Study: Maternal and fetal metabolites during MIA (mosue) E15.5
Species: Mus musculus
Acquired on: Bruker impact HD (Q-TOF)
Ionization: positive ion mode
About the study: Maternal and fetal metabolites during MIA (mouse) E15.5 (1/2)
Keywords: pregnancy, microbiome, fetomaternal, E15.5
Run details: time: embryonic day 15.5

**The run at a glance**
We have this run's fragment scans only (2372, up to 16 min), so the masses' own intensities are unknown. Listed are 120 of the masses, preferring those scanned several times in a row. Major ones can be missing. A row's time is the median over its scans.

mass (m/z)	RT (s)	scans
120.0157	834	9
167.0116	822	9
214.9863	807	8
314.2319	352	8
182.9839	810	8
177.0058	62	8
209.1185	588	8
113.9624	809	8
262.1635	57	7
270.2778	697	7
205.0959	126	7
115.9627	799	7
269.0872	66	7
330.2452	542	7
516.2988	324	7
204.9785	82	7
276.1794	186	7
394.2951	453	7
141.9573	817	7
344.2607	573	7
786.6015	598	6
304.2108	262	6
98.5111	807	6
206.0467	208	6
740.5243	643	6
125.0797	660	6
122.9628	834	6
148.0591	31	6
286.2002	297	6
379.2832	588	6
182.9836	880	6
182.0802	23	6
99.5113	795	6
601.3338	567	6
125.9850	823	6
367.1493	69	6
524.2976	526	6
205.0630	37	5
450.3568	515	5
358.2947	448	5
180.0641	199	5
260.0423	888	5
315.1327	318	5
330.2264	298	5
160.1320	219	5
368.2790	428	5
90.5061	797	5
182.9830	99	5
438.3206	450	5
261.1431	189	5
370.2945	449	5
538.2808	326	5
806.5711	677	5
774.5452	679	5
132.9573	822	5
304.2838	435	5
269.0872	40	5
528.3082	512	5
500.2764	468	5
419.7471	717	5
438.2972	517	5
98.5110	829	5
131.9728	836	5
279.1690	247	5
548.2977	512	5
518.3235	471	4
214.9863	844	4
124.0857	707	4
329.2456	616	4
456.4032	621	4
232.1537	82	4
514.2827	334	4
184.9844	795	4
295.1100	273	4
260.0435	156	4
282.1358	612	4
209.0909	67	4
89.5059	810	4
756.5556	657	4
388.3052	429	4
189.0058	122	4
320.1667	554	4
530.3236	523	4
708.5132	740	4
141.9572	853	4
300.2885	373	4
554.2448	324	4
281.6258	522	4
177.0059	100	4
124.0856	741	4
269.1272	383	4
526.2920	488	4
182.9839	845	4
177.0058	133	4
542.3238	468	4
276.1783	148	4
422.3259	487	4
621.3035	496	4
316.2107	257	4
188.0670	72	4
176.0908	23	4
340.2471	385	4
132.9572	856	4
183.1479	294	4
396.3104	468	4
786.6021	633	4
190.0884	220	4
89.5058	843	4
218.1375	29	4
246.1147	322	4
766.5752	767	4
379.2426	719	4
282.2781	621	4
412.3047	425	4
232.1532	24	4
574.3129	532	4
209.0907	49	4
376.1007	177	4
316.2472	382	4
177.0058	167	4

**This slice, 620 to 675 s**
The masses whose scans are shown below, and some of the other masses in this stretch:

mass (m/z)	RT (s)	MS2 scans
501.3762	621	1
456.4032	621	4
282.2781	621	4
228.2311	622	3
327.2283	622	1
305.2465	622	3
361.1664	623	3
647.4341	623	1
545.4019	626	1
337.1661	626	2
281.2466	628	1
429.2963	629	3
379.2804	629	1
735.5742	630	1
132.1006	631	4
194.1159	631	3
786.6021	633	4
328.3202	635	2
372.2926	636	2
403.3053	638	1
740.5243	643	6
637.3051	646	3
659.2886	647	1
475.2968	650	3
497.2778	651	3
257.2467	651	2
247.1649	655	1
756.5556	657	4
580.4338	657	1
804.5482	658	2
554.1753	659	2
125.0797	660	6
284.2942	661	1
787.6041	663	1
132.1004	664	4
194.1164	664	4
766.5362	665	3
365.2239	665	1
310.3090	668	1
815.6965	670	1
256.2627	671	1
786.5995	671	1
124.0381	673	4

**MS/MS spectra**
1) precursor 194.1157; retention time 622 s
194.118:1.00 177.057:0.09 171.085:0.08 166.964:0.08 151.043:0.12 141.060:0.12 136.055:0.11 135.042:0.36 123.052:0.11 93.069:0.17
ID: Tentative composition C11H16NO2+. This scan alone may not settle the call.

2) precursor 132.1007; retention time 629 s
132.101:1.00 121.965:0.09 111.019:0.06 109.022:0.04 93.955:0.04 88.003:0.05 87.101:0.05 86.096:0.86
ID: Ion C6H14NO2+, likely [M+H]+ of C6H13NO2; structure open. This scan alone may not settle the call.
Peaks:
132.101 = precursor
86.096 = C5H12N+
Possible structures for C6H13NO2 [M+H]+ (probability):
Leucine, CC(C)CC(N)C(=O)O: 0.46
Isoleucine, CCC(C)C(N)C(=O)O: 0.04
not listed: 0.50

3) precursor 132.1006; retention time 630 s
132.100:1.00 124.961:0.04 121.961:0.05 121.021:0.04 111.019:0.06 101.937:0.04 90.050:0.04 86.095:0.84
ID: Ion C6H14NO2+, likely [M+H]+ of C6H13NO2; structure open. This scan alone may not settle the call.
Peaks:
132.100 = precursor
86.095 = C5H12N+
Possible structures for C6H13NO2 [M+H]+ (probability):
Leucine, CC(C)CC(N)C(=O)O: 0.46
Isoleucine, CCC(C)C(N)C(=O)O: 0.04
not listed: 0.50

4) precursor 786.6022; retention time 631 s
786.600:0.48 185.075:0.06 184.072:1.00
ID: Fragments are those of a phosphatidylcholine. Mass fits PC 36:2, C44H84NO8P, as [M+H]+.
Peaks:
786.600 = precursor
184.072 = C5H15NO4P+

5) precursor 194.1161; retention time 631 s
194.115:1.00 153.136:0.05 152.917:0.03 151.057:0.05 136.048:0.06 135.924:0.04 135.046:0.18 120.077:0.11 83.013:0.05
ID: Tentative composition C11H16NO2+. This scan alone may not settle the call.

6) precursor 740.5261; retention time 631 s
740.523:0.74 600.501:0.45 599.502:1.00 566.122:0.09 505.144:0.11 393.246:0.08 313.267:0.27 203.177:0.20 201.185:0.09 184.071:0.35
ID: Tentative composition C41H75NO8P+. This scan alone may not settle the call.
Peaks:
740.523 = precursor
599.502 = C39H67O4+
203.177 = C15H23+
184.071 = C5H15NO4P+

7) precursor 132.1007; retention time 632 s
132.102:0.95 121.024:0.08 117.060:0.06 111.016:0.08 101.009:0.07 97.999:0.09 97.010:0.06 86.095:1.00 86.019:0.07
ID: [M+H]+ of C6H13NO2; a weak lead is Leucine, CC(C)CC(N)C(=O)O or something close to it. Likely class: Carboxylic acids and derivatives. This scan alone may not settle the call.
Peaks:
132.102 = precursor
86.095 = C5H12N+

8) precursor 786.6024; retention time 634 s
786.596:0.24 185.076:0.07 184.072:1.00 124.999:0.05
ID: [M+H]+ of PC 36:2, C44H84NO8P (rule-based lipid annotation). Only the total of carbons and double bonds is known.
Peaks:
786.596 = precursor
184.072 = C5H15NO4P+
124.999 = C2H6O4P+

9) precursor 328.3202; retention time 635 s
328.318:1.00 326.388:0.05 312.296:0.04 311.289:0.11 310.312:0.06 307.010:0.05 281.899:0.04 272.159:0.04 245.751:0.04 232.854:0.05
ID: The ion is C20H42NO2+.

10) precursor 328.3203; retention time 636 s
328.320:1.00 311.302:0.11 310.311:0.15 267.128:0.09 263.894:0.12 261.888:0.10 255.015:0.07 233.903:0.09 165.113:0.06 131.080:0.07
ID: The ion is C20H42NO2+.

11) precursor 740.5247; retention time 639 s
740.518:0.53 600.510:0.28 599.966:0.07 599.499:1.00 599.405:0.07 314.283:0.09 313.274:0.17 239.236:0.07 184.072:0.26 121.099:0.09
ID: The ion is C41H75NO8P+. Likely class: Glycerophospholipids.
Peaks:
740.518 = precursor
600.510 = C35H71NO4P+
599.499 = C39H67O4+
599.405 = C33H60O7P+
314.283 = C22H36N+
239.236 = C16H31O+
184.072 = C5H15NO4P+
121.099 = C9H13+

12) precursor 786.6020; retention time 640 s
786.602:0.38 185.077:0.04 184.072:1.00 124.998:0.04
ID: Fragments are those of a phosphatidylcholine. Mass fits PC 36:2, C44H84NO8P, as [M+H]+.
Peaks:
786.602 = precursor
184.072 = C5H15NO4P+
124.998 = C2H6O4P+

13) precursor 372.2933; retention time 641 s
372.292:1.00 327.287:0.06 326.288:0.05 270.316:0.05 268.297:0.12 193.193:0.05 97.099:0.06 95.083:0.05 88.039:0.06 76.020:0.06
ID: Mass differences fit CH2O2 to 326.288. By mass alone: 88.039 C3H6NO2+. Formula: undetermined. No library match.

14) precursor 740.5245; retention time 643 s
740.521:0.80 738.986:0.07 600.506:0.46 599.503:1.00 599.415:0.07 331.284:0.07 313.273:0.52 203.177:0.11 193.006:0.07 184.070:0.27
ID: The ion is C41H75NO8P+. Likely class: Glycerophospholipids.
Peaks:
740.521 = precursor
599.503 = C39H67O4+
313.273 = C19H37O3+
203.177 = C15H23+

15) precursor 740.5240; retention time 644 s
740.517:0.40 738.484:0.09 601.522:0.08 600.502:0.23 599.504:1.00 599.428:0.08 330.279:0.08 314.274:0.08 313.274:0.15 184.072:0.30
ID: The ion is C41H75NO8P+.

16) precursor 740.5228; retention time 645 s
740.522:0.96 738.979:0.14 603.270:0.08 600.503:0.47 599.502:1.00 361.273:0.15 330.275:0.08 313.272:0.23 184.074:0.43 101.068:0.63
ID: The ion is C41H75NO8P+. Likely class: Glycerophospholipids.
Peaks:
740.522 = precursor
599.502 = C39H67O4+
330.275 = C22H36NO+
313.272 = C19H37O3+

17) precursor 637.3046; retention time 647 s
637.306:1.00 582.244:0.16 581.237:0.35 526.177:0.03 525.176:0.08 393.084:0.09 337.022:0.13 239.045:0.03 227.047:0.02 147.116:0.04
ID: Mass differences fit C4H8 to 581.237. By mass alone: 147.116 C11H15+. Formula: undetermined. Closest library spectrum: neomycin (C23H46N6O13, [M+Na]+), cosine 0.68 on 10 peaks; too weak to name it.

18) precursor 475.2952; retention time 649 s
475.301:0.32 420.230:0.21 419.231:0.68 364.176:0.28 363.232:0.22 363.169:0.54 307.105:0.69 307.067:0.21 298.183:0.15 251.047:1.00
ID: Tentative composition C28H44O4P+.

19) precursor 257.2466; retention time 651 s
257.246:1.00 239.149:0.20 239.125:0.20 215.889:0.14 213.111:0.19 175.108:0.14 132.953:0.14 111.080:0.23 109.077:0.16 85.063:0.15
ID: Ion C16H33O2+, likely [M+H]+ of C16H32O2; structure open.

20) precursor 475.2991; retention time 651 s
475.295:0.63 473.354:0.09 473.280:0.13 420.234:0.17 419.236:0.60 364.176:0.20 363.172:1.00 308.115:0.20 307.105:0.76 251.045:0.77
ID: Tentative composition C28H44O4P+.
Peaks:
475.295 = precursor
363.172 = C20H28O4P+
307.105 = C16H20O4P+
251.045 = C12H12O4P+
Possible structures for C28H43O4P [M+H]+ (probability):
bis(2,4-ditert-butylphenyl) hydrogen phosphate, CC(C)(C)c1ccc(OP(=O)(O)Oc2ccc(C(C)(C)C)cc2C(C)(C)C)c(C(C)(C)C)c1: 0.47
not listed: 0.53

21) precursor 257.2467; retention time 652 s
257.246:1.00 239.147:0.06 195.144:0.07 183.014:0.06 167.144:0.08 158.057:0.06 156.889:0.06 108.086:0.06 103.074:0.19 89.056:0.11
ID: [M+H]+ of C16H32O2; a weak lead is Ethyl myristate, CCCCCCCCCCCCCC(=O)OCC or something close to it.

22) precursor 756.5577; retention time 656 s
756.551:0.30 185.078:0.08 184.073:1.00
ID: Ion C42H79NO8P+, likely [M+H]+ of C42H78NO8P; structure open. Likely class: Glycerophospholipids. This scan alone may not settle the call.
Peaks:
756.551 = precursor
184.073 = C5H15NO4P+

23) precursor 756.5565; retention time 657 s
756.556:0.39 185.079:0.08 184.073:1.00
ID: Ion C42H79NO8P+, likely [M+H]+ of C42H78NO8P; structure open. Likely class: Glycerophospholipids.
Peaks:
756.556 = precursor
185.079 = C9H13O4+
184.073 = C5H15NO4P+

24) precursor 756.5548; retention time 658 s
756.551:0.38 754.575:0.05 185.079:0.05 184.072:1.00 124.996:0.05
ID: PC 34:3, C42H78NO8P, [M+H]+; phosphatidylcholine by its class-specific fragments.
Peaks:
756.551 = precursor
185.079 = C9H13O4+
184.072 = C5H15NO4P+

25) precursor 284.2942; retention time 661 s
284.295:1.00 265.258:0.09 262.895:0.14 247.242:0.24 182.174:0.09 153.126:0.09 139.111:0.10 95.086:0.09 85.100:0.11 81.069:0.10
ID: Tentative composition C18H38NO+.

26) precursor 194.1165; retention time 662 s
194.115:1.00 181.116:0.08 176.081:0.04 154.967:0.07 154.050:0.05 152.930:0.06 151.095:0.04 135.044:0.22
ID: Tentative composition C11H16NO2+.

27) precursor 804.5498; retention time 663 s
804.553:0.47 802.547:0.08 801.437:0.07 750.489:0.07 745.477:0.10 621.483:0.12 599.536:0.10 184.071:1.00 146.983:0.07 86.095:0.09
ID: Probably PC 38:7, C46H78NO8P, as [M+H]+.
Peaks:
804.553 = precursor
745.477 = C43H70O8P+
599.536 = C40H71O3+
184.071 = C5H15NO4P+
146.983 = C4H4O4P+
86.095 = C5H12N+

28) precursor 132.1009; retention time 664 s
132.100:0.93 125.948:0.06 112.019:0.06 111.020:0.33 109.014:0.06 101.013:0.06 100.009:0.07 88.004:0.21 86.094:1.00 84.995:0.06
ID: Tentative composition C6H14NO2+. This scan alone may not settle the call.
Peaks:
132.100 = precursor
86.094 = C5H12N+
Possible structures for C6H13NO2 [M+H]+ (probability):
Leucine, CC(C)CC(N)C(=O)O: 0.40
Isoleucine, CCC(C)C(N)C(=O)O: 0.05
not listed: 0.55

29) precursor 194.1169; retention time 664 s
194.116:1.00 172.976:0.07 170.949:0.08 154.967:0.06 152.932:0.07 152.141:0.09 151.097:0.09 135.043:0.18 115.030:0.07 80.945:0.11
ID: Ion C11H16NO2+, likely [M+H]+ of C11H15NO2; structure open.

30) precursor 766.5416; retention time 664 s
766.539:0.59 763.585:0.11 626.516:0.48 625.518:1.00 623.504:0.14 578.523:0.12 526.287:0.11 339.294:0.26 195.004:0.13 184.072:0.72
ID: Mass differences fit C2H8NO4P to 625.518. Formula: undetermined. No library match.

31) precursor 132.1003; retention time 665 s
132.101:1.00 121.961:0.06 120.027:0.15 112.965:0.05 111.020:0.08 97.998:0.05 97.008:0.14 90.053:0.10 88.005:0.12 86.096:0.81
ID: Tentative composition C6H14NO2+. This scan alone may not settle the call.
Peaks:
132.101 = precursor
90.053 = C3H8NO2+
86.096 = C5H12N+
Possible structures for C6H13NO2 [M+H]+ (probability):
Leucine, CC(C)CC(N)C(=O)O: 0.15
Isoleucine, CCC(C)C(N)C(=O)O: 0.06
not listed: 0.79

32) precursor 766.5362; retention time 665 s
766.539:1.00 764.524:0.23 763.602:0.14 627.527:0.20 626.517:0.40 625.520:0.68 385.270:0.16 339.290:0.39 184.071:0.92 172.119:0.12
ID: The ion is C43H77NO8P+. Likely class: Glycerophospholipids.
Peaks:
766.539 = precursor
627.527 = C41H71O4+
184.071 = C5H15NO4P+

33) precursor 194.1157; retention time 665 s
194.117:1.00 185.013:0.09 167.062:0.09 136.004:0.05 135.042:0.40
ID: Tentative composition C11H16NO2+. This scan alone may not settle the call.
Peaks:
194.117 = precursor
135.042 = C8H7O2+

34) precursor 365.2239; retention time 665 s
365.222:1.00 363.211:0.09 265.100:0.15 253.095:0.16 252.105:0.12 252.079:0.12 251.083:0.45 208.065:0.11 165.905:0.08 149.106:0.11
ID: By mass alone: 149.106 C9H13N2+. Formula: undetermined. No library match.

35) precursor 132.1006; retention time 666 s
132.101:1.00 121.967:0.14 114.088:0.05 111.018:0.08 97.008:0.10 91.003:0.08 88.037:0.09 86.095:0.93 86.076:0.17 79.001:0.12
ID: Ion C6H14NO2+, likely [M+H]+ of C6H13NO2; structure open.
Peaks:
132.101 = precursor
88.037 = C3H6NO2+
86.095 = C5H12N+
Possible structures for C6H13NO2 [M+H]+ (probability):
Leucine, CC(C)CC(N)C(=O)O: 0.22
not listed: 0.78

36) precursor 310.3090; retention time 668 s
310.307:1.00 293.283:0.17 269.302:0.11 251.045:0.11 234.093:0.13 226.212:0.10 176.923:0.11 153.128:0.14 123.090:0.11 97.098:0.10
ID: Tentative composition C20H40NO+.

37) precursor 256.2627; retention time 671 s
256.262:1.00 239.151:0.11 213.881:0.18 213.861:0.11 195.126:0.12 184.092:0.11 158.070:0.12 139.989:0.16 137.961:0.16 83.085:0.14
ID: Tentative composition C16H34NO+. Much of the strong signal is not assigned to this ion.

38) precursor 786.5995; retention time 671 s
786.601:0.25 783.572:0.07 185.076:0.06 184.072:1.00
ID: [M+H]+ of PC 36:2, C44H84NO8P (rule-based lipid annotation).
Peaks:
786.601 = precursor
184.072 = C5H15NO4P+

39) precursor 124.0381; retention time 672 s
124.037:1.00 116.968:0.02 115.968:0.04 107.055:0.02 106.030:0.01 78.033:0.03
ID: Tentative composition C6H6NO2+.

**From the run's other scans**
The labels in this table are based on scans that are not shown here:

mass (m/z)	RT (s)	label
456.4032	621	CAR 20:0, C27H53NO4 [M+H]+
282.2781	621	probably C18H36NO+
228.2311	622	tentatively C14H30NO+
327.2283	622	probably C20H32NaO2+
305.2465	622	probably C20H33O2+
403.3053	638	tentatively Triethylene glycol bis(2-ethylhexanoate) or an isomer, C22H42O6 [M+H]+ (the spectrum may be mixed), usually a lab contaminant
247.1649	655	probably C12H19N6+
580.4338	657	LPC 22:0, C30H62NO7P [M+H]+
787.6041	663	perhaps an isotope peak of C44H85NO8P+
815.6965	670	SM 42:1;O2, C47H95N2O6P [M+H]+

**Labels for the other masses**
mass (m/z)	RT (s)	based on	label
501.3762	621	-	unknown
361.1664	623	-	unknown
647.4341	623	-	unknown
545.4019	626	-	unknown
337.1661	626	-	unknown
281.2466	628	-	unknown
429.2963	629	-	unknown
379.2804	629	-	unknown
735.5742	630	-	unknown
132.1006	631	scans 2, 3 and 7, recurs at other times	tentatively Leucine or an isomer, C6H13NO2 [M+H]+ (perhaps background, or a peak's tail)
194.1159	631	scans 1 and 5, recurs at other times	tentatively C11H16NO2+ (perhaps background, or a peak's tail)
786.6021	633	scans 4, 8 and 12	PC 36:2, C44H84NO8P [M+H]+
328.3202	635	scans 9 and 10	probably C20H42NO2+
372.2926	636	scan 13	unknown
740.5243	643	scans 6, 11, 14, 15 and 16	tentatively C41H75NO8P+
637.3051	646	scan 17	unknown
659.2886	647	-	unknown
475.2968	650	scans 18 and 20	tentatively C28H44O4P+
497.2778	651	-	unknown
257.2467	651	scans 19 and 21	tentatively Ethyl myristate or an isomer, C16H32O2 [M+H]+
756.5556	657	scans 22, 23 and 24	PC 34:3, C42H78NO8P [M+H]+
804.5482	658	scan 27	likely PC 38:7, C46H78NO8P [M+H]+
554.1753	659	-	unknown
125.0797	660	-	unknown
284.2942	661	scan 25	tentatively C18H38NO+
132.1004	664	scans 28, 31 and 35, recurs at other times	probably C6H13NO2 [M+H]+ (perhaps background, or a peak's tail)
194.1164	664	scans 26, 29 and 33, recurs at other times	probably C11H15NO2 [M+H]+ (perhaps background, or a peak's tail)
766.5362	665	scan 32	C43H77NO8P+
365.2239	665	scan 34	unknown
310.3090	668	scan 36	tentatively C20H40NO+
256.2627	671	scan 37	tentatively C16H34NO+ (the spectrum may be mixed)
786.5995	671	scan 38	PC 36:2, C44H84NO8P [M+H]+
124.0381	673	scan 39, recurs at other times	tentatively C6H6NO2+ (perhaps background, or a peak's tail)